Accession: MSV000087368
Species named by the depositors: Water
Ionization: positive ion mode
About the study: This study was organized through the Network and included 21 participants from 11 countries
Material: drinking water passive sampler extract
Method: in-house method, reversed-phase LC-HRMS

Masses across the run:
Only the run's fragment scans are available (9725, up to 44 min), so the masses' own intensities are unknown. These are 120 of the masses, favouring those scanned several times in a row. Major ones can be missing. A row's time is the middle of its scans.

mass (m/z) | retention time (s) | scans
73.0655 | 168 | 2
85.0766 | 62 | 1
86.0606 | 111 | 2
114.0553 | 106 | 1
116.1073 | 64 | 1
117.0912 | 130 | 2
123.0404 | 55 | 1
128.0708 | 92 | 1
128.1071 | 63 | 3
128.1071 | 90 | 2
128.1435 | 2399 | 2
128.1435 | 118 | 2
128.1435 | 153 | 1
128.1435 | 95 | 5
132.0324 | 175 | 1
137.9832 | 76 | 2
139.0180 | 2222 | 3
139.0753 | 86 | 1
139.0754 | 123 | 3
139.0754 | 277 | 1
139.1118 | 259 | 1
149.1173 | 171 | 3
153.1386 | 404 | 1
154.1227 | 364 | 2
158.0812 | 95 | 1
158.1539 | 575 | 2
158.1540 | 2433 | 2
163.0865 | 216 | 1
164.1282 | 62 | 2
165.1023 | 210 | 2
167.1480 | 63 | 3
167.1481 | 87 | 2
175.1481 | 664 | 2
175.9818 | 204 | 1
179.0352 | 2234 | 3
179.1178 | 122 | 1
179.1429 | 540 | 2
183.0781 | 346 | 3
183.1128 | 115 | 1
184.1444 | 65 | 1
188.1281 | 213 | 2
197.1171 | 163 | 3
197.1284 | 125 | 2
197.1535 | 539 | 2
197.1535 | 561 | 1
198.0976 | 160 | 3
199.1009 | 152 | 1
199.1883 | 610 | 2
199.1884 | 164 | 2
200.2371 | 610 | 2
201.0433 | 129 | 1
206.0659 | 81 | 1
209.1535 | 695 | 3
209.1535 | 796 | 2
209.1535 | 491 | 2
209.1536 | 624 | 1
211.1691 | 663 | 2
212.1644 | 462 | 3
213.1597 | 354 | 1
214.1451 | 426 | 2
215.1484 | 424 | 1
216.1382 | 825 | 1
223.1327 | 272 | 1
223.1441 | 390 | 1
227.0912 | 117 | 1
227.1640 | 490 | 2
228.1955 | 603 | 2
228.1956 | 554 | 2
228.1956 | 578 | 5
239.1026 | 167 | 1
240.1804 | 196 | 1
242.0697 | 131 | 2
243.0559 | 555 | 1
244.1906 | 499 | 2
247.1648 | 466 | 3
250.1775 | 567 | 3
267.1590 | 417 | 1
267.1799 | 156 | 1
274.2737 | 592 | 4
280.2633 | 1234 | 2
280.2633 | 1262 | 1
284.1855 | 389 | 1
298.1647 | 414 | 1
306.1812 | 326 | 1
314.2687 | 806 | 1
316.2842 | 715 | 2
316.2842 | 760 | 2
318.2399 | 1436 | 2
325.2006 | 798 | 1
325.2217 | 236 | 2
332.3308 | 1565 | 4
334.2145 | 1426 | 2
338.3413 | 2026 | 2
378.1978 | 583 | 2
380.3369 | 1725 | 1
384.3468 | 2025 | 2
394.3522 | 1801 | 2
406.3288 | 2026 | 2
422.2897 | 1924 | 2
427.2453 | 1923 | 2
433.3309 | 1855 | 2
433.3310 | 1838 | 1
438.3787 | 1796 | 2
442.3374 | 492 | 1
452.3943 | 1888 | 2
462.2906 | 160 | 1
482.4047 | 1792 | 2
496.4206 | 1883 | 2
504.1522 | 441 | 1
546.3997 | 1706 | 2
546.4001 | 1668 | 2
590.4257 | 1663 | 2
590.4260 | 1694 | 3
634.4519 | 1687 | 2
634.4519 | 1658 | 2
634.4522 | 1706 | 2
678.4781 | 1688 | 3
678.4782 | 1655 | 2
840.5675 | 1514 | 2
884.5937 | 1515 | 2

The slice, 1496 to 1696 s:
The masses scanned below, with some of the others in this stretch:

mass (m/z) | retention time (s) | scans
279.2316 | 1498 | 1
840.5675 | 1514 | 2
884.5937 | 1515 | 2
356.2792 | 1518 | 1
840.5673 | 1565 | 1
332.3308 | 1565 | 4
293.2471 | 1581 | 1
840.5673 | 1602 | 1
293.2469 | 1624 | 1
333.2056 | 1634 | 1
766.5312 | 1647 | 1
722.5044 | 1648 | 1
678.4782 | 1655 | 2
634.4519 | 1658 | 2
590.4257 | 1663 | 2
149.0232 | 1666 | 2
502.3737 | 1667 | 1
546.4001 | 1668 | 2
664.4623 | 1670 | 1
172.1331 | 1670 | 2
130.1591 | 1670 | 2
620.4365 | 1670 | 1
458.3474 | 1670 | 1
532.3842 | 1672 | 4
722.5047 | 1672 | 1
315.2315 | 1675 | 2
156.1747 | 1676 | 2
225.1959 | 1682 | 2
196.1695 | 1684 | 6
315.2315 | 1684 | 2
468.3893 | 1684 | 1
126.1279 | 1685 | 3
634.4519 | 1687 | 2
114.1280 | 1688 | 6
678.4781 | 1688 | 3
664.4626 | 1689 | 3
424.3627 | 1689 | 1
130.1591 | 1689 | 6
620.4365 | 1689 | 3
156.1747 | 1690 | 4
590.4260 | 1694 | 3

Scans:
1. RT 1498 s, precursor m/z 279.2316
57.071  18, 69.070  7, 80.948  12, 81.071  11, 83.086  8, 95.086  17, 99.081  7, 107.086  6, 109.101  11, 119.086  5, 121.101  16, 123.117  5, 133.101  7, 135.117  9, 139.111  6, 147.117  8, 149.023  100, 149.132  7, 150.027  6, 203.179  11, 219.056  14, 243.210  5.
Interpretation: Composition C18H31O2+; not identified further.

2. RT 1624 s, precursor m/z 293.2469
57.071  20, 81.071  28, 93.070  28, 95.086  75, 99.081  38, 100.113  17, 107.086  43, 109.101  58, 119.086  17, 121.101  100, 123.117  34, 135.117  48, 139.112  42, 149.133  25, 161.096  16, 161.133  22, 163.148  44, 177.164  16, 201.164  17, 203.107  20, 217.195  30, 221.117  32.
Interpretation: Ion C19H33O2+, likely [M+H]+ of C19H32O2; structure open. Confidence 0.89.
Ranked candidates for C19H32O2 [M+H]+: Androstane-3,17-diol, CC12CCC3C(CCC4CC(O)CCC43C)C1CCC2O: 44%; CC(=O)C1CCC2C1(C)CCC1C(C)(C)C(O)CCC12C: 5%; none of these: 51%
Peak formulas, by exact mass: 217.195 C16H25+ (loss of C3H8O2); 177.164 C13H21+ (loss of C6H12O2); 163.148 C12H19+ (loss of C7H14O2); 161.133 C12H17+ (loss of C7H16O2); 161.096 C11H13O+; 149.133 C11H17+ (loss of C8H16O2); 139.112 C9H15O+ (loss of C10H18O); 135.117 C10H15+ (loss of C9H18O2); 123.117 C9H15+ (loss of C10H18O2); 121.101 C9H13+ (loss of C10H20O2); 119.086 C9H11+ (loss of C10H22O2); 109.101 C8H13+ (loss of C11H20O2); 107.086 C8H11+ (loss of C11H22O2); 99.081 C6H11O+ (loss of C13H22O); 95.086 C7H11+ (loss of C12H22O2); 93.070 C7H9+; 81.071 C6H9+; 57.071 C4H9+

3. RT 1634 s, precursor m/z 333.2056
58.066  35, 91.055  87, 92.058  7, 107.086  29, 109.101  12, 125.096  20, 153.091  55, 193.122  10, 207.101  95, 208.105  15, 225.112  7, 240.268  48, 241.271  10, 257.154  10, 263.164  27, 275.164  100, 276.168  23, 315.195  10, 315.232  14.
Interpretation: Tentatively Cannabichromanon, CCCCCc1cc(O)c2c(c1)OC(C)(C)C(CCC(C)=O)C2=O or a related isomer (C20H28O4, [M+H]+). Confidence 0.51.
Ranked candidates for C20H28O4 [M+H]+: Cannabichromanon, CCCCCc1cc(O)c2c(c1)OC(C)(C)C(CCC(C)=O)C2=O: 22%; none of these: 78%
Peak formulas, by exact mass: 315.195 C20H27O3+ (loss of H2O); 275.164 C17H23O3+ (loss of C3H6O); 263.164 C16H23O3+ (loss of C4H6O); 257.154 C17H21O2+ (loss of C3H8O2); 225.112 C12H17O4+ (loss of C8H12); 207.101 C12H15O3+ (loss of C8H14O); 193.122 C12H17O2+ (loss of C8H12O2); 153.091 C9H13O2+ (loss of C11H16O2); 125.096 C8H13O+; 109.101 C8H13+; 107.086 C8H11+; 91.055 C7H7+

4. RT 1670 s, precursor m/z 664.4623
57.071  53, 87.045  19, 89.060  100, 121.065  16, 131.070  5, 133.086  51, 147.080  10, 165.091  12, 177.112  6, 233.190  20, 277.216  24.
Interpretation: Ion C34H66NO11+, likely [M+NH4]+ of C34H62O11; structure open. Confidence 0.98.
Ranked candidates for C34H62O11 [M+NH4]+: Oxtoxynol-10, CC(C)(C)CC(C)(C)c1ccc(OCCOCCOCCOCCOCCOCCOCCOCCOCCOCCO)cc1: 48%; CCCCCCCCc1ccc(OCCOCCOCCOCCOCCOCCOCCOCCOCCOCCO)cc1: 10%; none of these: 42%
Peak formulas, by exact mass: 277.216 C18H29O2+; 233.190 C16H25O+; 177.112 C8H17O4+; 165.091 C10H13O2+; 147.080 C10H11O+; 133.086 C6H13O3+; 131.070 C6H11O3+; 121.065 C8H9O+; 89.060 C4H9O2+; 87.045 C4H7O2+; 57.071 C4H9+

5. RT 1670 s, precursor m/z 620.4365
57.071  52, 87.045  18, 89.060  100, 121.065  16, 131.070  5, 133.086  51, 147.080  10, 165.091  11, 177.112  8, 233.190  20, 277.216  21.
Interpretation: Ion C32H62NO10+, likely [M+NH4]+ of C32H58O10; structure open. Confidence 0.98.
Ranked candidates for C32H58O10 [M+NH4]+: Igepal CA, CC(C)(C)CC(C)(C)c1ccc(OCCOCCOCCOCCOCCOCCOCCOCCOCCO)cc1: 48%; CCCCCCCCc1ccc(OCCOCCOCCOCCOCCOCCOCCOCCOCCO)cc1: 10%; none of these: 42%
Peak formulas, by exact mass: 277.216 C18H29O2+; 233.190 C16H25O+; 177.112 C8H17O4+; 165.091 C10H13O2+; 147.080 C10H11O+; 133.086 C6H13O3+; 131.070 C6H11O3+; 121.065 C8H9O+; 89.060 C4H9O2+; 87.045 C4H7O2+; 57.071 C4H9+

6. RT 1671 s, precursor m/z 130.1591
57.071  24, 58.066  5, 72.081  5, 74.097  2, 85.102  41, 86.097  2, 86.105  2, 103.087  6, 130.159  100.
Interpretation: Composition C8H20N+; not identified further. Confidence 0.97. Likely class: Organonitrogen compounds.
Peak formulas, by exact mass: 130.159 C8H20N+ (precursor); 86.097 C5H12N+ (loss of C3H8); 85.102 C6H13+ (loss of C2H7N); 74.097 C4H12N+ (loss of C4H8); 72.081 C4H10N+ (loss of C4H10); 58.066 C3H8N+ (loss of C5H12); 57.071 C4H9+ (loss of C4H11N)

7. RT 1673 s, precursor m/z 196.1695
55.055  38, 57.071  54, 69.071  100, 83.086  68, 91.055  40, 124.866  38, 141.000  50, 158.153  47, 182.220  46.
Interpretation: Composition C12H22NO+; not identified further. Confidence 1.00.
Peak formulas, by exact mass: 158.153 C9H20NO+ (loss of C3H2); 91.055 C7H7+; 83.086 C6H11+ (loss of C6H11NO); 69.071 C5H9+ (loss of C7H13NO); 57.071 C4H9+ (loss of C8H13NO); 55.055 C4H7+ (loss of C8H15NO)

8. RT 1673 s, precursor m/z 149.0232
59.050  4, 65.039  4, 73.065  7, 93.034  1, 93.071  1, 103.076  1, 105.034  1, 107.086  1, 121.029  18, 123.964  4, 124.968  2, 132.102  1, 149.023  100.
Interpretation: Composition C8H5O3+; not identified further. May be an in-source fragment. Confidence 0.99.
Peak formulas, by exact mass: 149.023 C8H5O3+ (precursor); 121.029 C7H5O2+ (loss of CO); 105.034 C7H5O+ (loss of CO2); 93.034 C6H5O+ (loss of C2O2); 65.039 C5H5+ (loss of C3O3)

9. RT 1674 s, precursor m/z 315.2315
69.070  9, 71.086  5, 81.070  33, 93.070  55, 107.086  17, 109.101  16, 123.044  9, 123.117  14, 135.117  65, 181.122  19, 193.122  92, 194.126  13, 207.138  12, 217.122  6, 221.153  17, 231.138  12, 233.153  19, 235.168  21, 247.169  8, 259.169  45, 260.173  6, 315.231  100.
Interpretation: Ion C21H31O2+, likely [M+H]+ of C21H30O2; structure open. Confidence 0.95.
Ranked candidates for C21H30O2 [M+H]+: delta9-Tetrahydrocannabinol, CCCCCc1cc(O)c2c(c1)OC(C)(C)C1CCC(C)=CC21: 21%; Cannabidiol, C=C(C)C1CCC(C)=CC1c1c(O)cc(CCCCC)cc1O: 19%; Isotetrahydrocannabinol, C=C(C)C1CCC2(C)CC1c1c(O)cc(CCCCC)cc1O2: 4%; C=C(C)C1CCC=C(C)C1c1c(O)cc(CCCCC)cc1O: 4%; CC=CC1CCC(C)=CC1c1c(O)cc(CCCCC)cc1O: 4%; none of these: 48%
Peak formulas, by exact mass: 315.231 C21H31O2+ (precursor); 259.169 C17H23O2+ (loss of C4H8); 247.169 C16H23O2+ (loss of C5H8); 233.153 C15H21O2+ (loss of C6H10); 231.138 C15H19O2+ (loss of C6H12); 221.153 C14H21O2+ (loss of C7H10); 217.122 C14H17O2+ (loss of C7H14); 207.138 C13H19O2+ (loss of C8H12); 193.122 C12H17O2+ (loss of C9H14); 181.122 C11H17O2+ (loss of C10H14); 135.117 C10H15+ (loss of C11H16O2); 123.117 C9H15+ (loss of C12H16O2); 123.044 C7H7O2+ (loss of C14H24); 109.101 C8H13+; 107.086 C8H11+; 93.070 C7H9+; 81.070 C6H9+; 71.086 C5H11+; 69.070 C5H9+

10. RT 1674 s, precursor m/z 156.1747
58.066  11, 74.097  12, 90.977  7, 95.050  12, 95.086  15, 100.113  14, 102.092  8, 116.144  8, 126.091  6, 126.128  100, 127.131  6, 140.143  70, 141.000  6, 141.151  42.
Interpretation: Composition C10H22N+; not identified further. Confidence 0.98.
Peak formulas, by exact mass: 140.143 C9H18N+ (loss of CH4); 126.128 C8H16N+ (loss of C2H6); 116.144 C7H18N+ (loss of C3H4); 100.113 C6H14N+ (loss of C4H8); 74.097 C4H12N+ (loss of C6H10); 58.066 C3H8N+ (loss of C7H14)

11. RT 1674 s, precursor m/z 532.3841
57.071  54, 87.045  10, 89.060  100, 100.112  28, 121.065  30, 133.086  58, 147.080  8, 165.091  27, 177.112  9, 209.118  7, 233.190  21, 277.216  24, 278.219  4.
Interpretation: Composition C28H54NO8+; not identified further. Confidence 1.00. Likely class: Benzene and substituted derivatives.
Peak formulas, by exact mass: 277.216 C18H29O2+; 233.190 C16H25O+; 209.118 C12H17O3+; 165.091 C10H13O2+; 147.080 C10H11O+; 121.065 C8H9O+; 87.045 C4H7O2+; 57.071 C4H9+

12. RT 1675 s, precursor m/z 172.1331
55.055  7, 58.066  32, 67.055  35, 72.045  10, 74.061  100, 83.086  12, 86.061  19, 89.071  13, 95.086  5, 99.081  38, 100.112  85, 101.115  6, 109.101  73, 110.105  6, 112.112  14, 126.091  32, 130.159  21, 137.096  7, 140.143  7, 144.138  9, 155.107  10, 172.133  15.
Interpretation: Composition C9H18NO2+; not identified further. Confidence 1.00.
Peak formulas, by exact mass: 172.133 C9H18NO2+ (precursor); 155.107 C9H15O2+ (loss of NH3); 137.096 C9H13O+ (loss of H2O + NH3); 109.101 C8H13+ (loss of CH5NO2); 99.081 C6H11O+ (loss of C3H7NO); 95.086 C7H11+ (loss of C2H7NO2); 83.086 C6H11+ (loss of C3H7NO2); 67.055 C5H7+ (loss of C4H11NO2); 55.055 C4H7+ (loss of C5H11NO2)

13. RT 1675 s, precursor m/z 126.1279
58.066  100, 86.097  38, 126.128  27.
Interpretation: Composition C8H16N+; not identified further. May be an in-source fragment. Confidence 0.97.
Peak formulas, by exact mass: 126.128 C8H16N+ (precursor); 86.097 C5H12N+ (loss of C3H4); 58.066 C3H8N+ (loss of C5H8)

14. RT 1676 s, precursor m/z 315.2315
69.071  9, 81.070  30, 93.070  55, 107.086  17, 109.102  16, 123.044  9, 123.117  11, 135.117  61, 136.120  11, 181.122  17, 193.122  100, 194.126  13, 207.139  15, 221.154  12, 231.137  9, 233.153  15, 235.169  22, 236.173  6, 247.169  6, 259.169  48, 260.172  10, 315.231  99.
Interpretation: Ion C21H31O2+, likely [M+H]+ of C21H30O2; structure open. Confidence 0.95.
Ranked candidates for C21H30O2 [M+H]+: delta9-Tetrahydrocannabinol, CCCCCc1cc(O)c2c(c1)OC(C)(C)C1CCC(C)=CC21: 21%; Cannabidiol, C=C(C)C1CCC(C)=CC1c1c(O)cc(CCCCC)cc1O: 19%; Isotetrahydrocannabinol, C=C(C)C1CCC2(C)CC1c1c(O)cc(CCCCC)cc1O2: 4%; C=C(C)C1CCC=C(C)C1c1c(O)cc(CCCCC)cc1O: 4%; CC=CC1CCC(C)=CC1c1c(O)cc(CCCCC)cc1O: 4%; none of these: 48%
Peak formulas, by exact mass: 315.231 C21H31O2+ (precursor); 259.169 C17H23O2+ (loss of C4H8); 247.169 C16H23O2+ (loss of C5H8); 235.169 C15H23O2+ (loss of C6H8); 233.153 C15H21O2+ (loss of C6H10); 231.137 C15H19O2+ (loss of C6H12); 221.154 C14H21O2+ (loss of C7H10); 207.139 C13H19O2+ (loss of C8H12); 193.122 C12H17O2+ (loss of C9H14); 181.122 C11H17O2+ (loss of C10H14); 135.117 C10H15+ (loss of C11H16O2); 123.117 C9H15+ (loss of C12H16O2); 123.044 C7H7O2+ (loss of C14H24); 109.102 C8H13+; 107.086 C8H11+; 93.070 C7H9+; 81.070 C6H9+; 69.071 C5H9+

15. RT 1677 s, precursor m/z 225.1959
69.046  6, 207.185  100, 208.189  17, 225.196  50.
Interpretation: Ion C13H25N2O+, likely [M+H]+ of C13H24N2O; structure open. Confidence 0.96.
Ranked candidates for C13H24N2O [M+H]+: 1-(1H-imidazol-2-yl)decan-1-ol, CCCCCCCCCC(O)c1ncc[nH]1: 36%; 1-(1H-imidazol-2-yl)decan-2-ol, CCCCCCCCC(O)Cc1ncc[nH]1: 12%; CCCCCCCCCC(O)c1cnc[nH]1 (in silico): 4%; none of these: 48%
Peak formulas, by exact mass: 225.196 C13H25N2O+ (precursor); 207.185 C13H23N2+ (loss of H2O); 69.046 C3H5N2+ (loss of C10H20O)

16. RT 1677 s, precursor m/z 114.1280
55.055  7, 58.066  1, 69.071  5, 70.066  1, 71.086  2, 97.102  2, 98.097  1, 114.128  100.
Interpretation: Ion C7H16N+, likely [M+H]+ of C7H15N; structure open. Confidence 0.99.
Ranked candidates for C7H15N [M+H]+: Azocane, C1CCCNCCC1: 10%; 2,6-Dimethylpiperidine, CC1CCCC(C)N1: 4%; hept-6-en-1-amine, C=CCCCCCN: 3%; N-ethenyl-3-methylbutan-1-amine, C=CNCCC(C)C: 3%; none of these: 80%
Peak formulas, by exact mass: 114.128 C7H16N+ (precursor); 98.097 C6H12N+ (loss of CH4); 97.102 C7H13+ (loss of NH3); 71.086 C5H11+ (loss of C2H5N); 70.066 C4H8N+ (loss of C3H8); 69.071 C5H9+ (loss of C2H7N); 58.066 C3H8N+ (loss of C4H8); 55.055 C4H7+ (loss of C3H9N)

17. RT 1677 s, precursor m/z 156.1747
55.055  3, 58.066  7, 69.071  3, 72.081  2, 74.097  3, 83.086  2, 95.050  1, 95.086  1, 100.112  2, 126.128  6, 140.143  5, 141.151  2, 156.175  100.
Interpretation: Composition C10H22N+; not identified further. Confidence 1.00.
Ranked candidates for C10H22N [M]+: 1,1,4,4-tetramethylazepan-1-ium, CC1(C)CCC[N+](C)(C)CC1: 10%; 1,1,2,2,3,3-hexamethylpyrrolidin-1-ium, CC1(C)CC[N+](C)(C)C1(C)C: 4%; none of these: 86%
Peak formulas, by exact mass: 156.175 C10H22N+ (precursor); 140.143 C9H18N+ (loss of CH4); 126.128 C8H16N+ (loss of C2H6); 100.112 C6H14N+ (loss of C4H8); 83.086 C6H11+ (loss of C4H11N); 74.097 C4H12N+ (loss of C6H10); 72.081 C4H10N+ (loss of C6H12); 69.071 C5H9+ (loss of C5H13N); 58.066 C3H8N+ (loss of C7H14); 55.055 C4H7+ (loss of C6H15N)

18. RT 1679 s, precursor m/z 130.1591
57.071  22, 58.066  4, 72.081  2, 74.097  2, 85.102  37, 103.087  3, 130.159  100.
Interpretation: Composition C8H20N+; not identified further. Confidence 0.97. Likely class: Organonitrogen compounds.
Peak formulas, by exact mass: 130.159 C8H20N+ (precursor); 85.102 C6H13+ (loss of C2H7N); 74.097 C4H12N+ (loss of C4H8); 72.081 C4H10N+ (loss of C4H10); 58.066 C3H8N+ (loss of C5H12); 57.071 C4H9+ (loss of C4H11N)

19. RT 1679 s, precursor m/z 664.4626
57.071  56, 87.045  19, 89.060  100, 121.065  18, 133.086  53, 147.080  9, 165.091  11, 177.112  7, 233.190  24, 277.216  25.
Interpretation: Ion C34H66NO11+, likely [M+NH4]+ of C34H62O11; structure open. Confidence 0.98.
Ranked candidates for C34H62O11 [M+NH4]+: Oxtoxynol-10, CC(C)(C)CC(C)(C)c1ccc(OCCOCCOCCOCCOCCOCCOCCOCCOCCOCCO)cc1: 48%; CCCCCCCCc1ccc(OCCOCCOCCOCCOCCOCCOCCOCCOCCOCCO)cc1: 10%; none of these: 42%
Peak formulas, by exact mass: 277.216 C18H29O2+; 233.190 C16H25O+; 177.112 C8H17O4+; 165.091 C10H13O2+; 147.080 C10H11O+; 133.086 C6H13O3+; 121.065 C8H9O+; 89.060 C4H9O2+; 87.045 C4H7O2+; 57.071 C4H9+

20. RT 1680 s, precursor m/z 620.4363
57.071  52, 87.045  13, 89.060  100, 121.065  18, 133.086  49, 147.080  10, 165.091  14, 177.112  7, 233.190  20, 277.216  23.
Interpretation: Ion C32H62NO10+, likely [M+NH4]+ of C32H58O10; structure open. Confidence 0.98.
Ranked candidates for C32H58O10 [M+NH4]+: Igepal CA, CC(C)(C)CC(C)(C)c1ccc(OCCOCCOCCOCCOCCOCCOCCOCCOCCO)cc1: 48%; CCCCCCCCc1ccc(OCCOCCOCCOCCOCCOCCOCCOCCOCCO)cc1: 10%; none of these: 42%
Peak formulas, by exact mass: 277.216 C18H29O2+; 233.190 C16H25O+; 177.112 C8H17O4+; 165.091 C10H13O2+; 147.080 C10H11O+; 133.086 C6H13O3+; 121.065 C8H9O+; 89.060 C4H9O2+; 87.045 C4H7O2+; 57.071 C4H9+

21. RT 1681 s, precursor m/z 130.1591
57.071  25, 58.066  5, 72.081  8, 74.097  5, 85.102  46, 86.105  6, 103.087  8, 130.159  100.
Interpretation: Composition C8H20N+; not identified further. Confidence 0.97. Likely class: Organonitrogen compounds.
Peak formulas, by exact mass: 130.159 C8H20N+ (precursor); 85.102 C6H13+ (loss of C2H7N); 74.097 C4H12N+ (loss of C4H8); 72.081 C4H10N+ (loss of C4H10); 58.066 C3H8N+ (loss of C5H12); 57.071 C4H9+ (loss of C4H11N)

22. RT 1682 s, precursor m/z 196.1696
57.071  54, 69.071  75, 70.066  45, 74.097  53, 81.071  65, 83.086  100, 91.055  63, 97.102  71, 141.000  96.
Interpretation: Composition C12H22NO+; not identified further. Confidence 1.00.
Peak formulas, by exact mass: 97.102 C7H13+ (loss of C5H9NO); 91.055 C7H7+; 83.086 C6H11+ (loss of C6H11NO); 81.071 C6H9+ (loss of C6H13NO); 74.097 C4H12N+ (loss of C8H10O); 69.071 C5H9+ (loss of C7H13NO)

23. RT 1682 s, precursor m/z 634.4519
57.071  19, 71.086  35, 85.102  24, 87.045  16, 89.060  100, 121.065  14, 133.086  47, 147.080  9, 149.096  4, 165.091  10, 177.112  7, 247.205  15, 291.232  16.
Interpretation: Nonoxynol-9, C33H60O10, [M+NH4]+, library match (level 2). SMILES CCCCCCCCCc1ccc(OCCOCCOCCOCCOCCOCCOCCOCCOCCO)cc1. Class: Benzenoids > Phenol ethers.
Peak formulas, by exact mass: 291.232 C19H31O2+ (piece *CCOCCOc1ccc(CCCCCCCCC)cc1); 247.205 C17H27O+ (piece *CCOc1ccc(CCCCCCCCC)cc1); 177.112 C8H17O4+ (piece *CCOCCOCCOCCO); 165.091 C10H13O2+; 149.096 C10H13O+; 147.080 C10H11O+; 133.086 C6H13O3+ (piece *CCOCCOCCO); 121.065 C8H9O+; 89.060 C4H9O2+ (piece *CCOCCO); 87.045 C4H7O2+; 85.102 C6H13+ (piece *CCCCCC); 71.086 C5H11+ (piece *CCCCC); 57.071 C4H9+ (piece *CCCC)

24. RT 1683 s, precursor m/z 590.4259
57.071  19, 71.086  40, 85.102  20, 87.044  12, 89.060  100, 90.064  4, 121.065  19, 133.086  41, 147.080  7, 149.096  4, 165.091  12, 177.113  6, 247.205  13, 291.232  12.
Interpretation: Ion C31H60NO9+, likely [M+NH4]+ of C31H56O9; structure open. Confidence 0.98. Likely class: Phenol ethers.
Ranked candidates for C31H56O9 [M+NH4]+: CCCCCCCCCc1ccc(OCCOCCOCCOCCOCCOCCOCCOCCO)cc1: 42%; CCCCCCC(C)(C)c1ccc(OCCOCCOCCOCCOCCOCCOCCOCCO)cc1: 7%; CCC(C)CCC(CC)c1ccc(OCCOCCOCCOCCOCCOCCOCCOCCO)cc1: 3%; none of these: 48%
Peak formulas, by exact mass: 291.232 C19H31O2+; 247.205 C17H27O+; 165.091 C10H13O2+; 149.096 C10H13O+; 147.080 C10H11O+; 121.065 C8H9O+; 87.044 C4H7O2+; 85.102 C6H13+; 71.086 C5H11+; 57.071 C4H9+

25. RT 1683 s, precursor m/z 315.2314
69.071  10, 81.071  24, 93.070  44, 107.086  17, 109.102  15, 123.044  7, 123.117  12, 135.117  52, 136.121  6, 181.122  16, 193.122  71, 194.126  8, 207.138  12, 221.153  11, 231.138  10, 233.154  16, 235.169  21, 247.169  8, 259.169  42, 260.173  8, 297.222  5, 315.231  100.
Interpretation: Ion C21H31O2+, likely [M+H]+ of C21H30O2; structure open. Confidence 0.95.
Ranked candidates for C21H30O2 [M+H]+: delta9-Tetrahydrocannabinol, CCCCCc1cc(O)c2c(c1)OC(C)(C)C1CCC(C)=CC21: 21%; Cannabidiol, C=C(C)C1CCC(C)=CC1c1c(O)cc(CCCCC)cc1O: 19%; Isotetrahydrocannabinol, C=C(C)C1CCC2(C)CC1c1c(O)cc(CCCCC)cc1O2: 4%; C=C(C)C1CCC=C(C)C1c1c(O)cc(CCCCC)cc1O: 4%; CC=CC1CCC(C)=CC1c1c(O)cc(CCCCC)cc1O: 4%; none of these: 48%
Peak formulas, by exact mass: 315.231 C21H31O2+ (precursor); 297.222 C21H29O+ (loss of H2O); 259.169 C17H23O2+ (loss of C4H8); 247.169 C16H23O2+ (loss of C5H8); 235.169 C15H23O2+ (loss of C6H8); 233.154 C15H21O2+ (loss of C6H10); 231.138 C15H19O2+ (loss of C6H12); 221.153 C14H21O2+ (loss of C7H10); 207.138 C13H19O2+ (loss of C8H12); 193.122 C12H17O2+ (loss of C9H14); 181.122 C11H17O2+ (loss of C10H14); 135.117 C10H15+ (loss of C11H16O2); 123.117 C9H15+ (loss of C12H16O2); 123.044 C7H7O2+ (loss of C14H24); 109.102 C8H13+; 107.086 C8H11+; 93.070 C7H9+; 81.071 C6H9+; 69.071 C5H9+

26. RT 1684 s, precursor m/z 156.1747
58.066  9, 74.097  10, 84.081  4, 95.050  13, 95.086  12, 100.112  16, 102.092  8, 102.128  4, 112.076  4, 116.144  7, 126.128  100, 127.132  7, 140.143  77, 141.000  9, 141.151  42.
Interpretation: Composition C10H22N+; not identified further. Confidence 0.98.
Peak formulas, by exact mass: 140.143 C9H18N+ (loss of CH4); 126.128 C8H16N+ (loss of C2H6); 116.144 C7H18N+ (loss of C3H4); 102.128 C6H16N+ (loss of C4H6); 100.112 C6H14N+ (loss of C4H8); 84.081 C5H10N+ (loss of C5H12); 74.097 C4H12N+ (loss of C6H10); 58.066 C3H8N+ (loss of C7H14)

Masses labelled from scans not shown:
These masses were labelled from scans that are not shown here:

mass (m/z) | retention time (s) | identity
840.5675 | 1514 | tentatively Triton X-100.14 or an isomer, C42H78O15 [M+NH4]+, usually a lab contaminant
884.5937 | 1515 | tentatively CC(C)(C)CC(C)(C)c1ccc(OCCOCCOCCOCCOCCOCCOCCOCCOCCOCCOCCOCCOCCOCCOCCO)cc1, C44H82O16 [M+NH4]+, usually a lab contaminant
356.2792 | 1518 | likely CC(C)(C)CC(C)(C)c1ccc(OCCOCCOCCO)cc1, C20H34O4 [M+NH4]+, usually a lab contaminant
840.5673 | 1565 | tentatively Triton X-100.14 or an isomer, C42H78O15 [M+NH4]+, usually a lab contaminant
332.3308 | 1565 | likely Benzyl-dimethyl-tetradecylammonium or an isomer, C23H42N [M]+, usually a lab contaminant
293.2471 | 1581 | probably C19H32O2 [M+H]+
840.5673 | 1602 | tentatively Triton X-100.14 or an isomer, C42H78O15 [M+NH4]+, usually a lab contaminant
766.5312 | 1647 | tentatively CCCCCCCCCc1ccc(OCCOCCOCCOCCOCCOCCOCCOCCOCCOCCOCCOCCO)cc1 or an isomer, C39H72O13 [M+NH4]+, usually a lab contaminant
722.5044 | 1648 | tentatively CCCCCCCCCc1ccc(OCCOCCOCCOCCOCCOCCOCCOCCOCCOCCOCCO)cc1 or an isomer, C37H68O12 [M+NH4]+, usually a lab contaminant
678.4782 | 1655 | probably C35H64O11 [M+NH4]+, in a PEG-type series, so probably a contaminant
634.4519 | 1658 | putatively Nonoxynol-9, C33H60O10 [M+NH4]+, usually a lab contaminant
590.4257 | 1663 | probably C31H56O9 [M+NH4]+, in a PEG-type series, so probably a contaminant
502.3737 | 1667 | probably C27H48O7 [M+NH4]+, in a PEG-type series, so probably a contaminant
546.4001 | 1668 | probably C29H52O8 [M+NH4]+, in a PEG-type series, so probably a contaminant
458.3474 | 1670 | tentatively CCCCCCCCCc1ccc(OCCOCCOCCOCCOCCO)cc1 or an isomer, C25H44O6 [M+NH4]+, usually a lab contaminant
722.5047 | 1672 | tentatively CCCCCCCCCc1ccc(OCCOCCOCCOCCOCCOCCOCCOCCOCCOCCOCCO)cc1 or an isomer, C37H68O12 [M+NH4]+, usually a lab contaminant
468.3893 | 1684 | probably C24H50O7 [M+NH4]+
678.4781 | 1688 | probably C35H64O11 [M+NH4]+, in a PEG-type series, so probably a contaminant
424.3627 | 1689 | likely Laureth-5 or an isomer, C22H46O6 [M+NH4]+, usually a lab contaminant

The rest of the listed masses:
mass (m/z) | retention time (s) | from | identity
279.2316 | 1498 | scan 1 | probably C18H31O2+
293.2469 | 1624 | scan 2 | probably C19H32O2 [M+H]+
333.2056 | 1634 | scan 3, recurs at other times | tentatively Cannabichromanon or an isomer, C20H28O4 [M+H]+ (perhaps background, or a peak's tail)
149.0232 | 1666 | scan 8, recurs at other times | C8H5O3+ (perhaps background, or a peak's tail)
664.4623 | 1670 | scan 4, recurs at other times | probably C34H62O11 [M+NH4]+ (perhaps background, or a peak's tail)
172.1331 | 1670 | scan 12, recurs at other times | C9H18NO2+ (perhaps background, or a peak's tail)
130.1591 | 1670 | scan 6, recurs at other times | C8H20N+ (perhaps background, or a peak's tail)
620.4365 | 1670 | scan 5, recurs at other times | probably C32H58O10 [M+NH4]+ (perhaps background, or a peak's tail)
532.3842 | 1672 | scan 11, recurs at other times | C28H54NO8+ (perhaps background, or a peak's tail)
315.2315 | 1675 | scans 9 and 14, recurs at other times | probably C21H30O2 [M+H]+ (perhaps background, or a peak's tail)
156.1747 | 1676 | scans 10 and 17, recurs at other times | C10H22N+ (perhaps background, or a peak's tail)
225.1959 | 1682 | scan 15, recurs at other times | probably C13H24N2O [M+H]+ (perhaps background, or a peak's tail)
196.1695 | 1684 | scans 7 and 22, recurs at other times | C12H22NO+ (perhaps background, or a peak's tail)
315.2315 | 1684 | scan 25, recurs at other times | probably C21H30O2 [M+H]+ (perhaps background, or a peak's tail)
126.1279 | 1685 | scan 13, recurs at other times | probably C8H16N+ (perhaps background, or a peak's tail)
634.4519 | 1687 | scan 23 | putatively Nonoxynol-9, C33H60O10 [M+NH4]+, usually a lab contaminant
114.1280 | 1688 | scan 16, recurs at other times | probably C7H15N [M+H]+ (perhaps background, or a peak's tail)
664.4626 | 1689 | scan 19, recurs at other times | probably C34H62O11 [M+NH4]+ (perhaps background, or a peak's tail)
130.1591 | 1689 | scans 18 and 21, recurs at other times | C8H20N+ (perhaps background, or a peak's tail)
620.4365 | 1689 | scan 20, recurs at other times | probably C32H58O10 [M+NH4]+ (perhaps background, or a peak's tail)
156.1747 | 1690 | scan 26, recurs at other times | C10H22N+ (perhaps background, or a peak's tail)
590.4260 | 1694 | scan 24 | probably C31H56O9 [M+NH4]+, in a PEG-type series, so probably a contaminant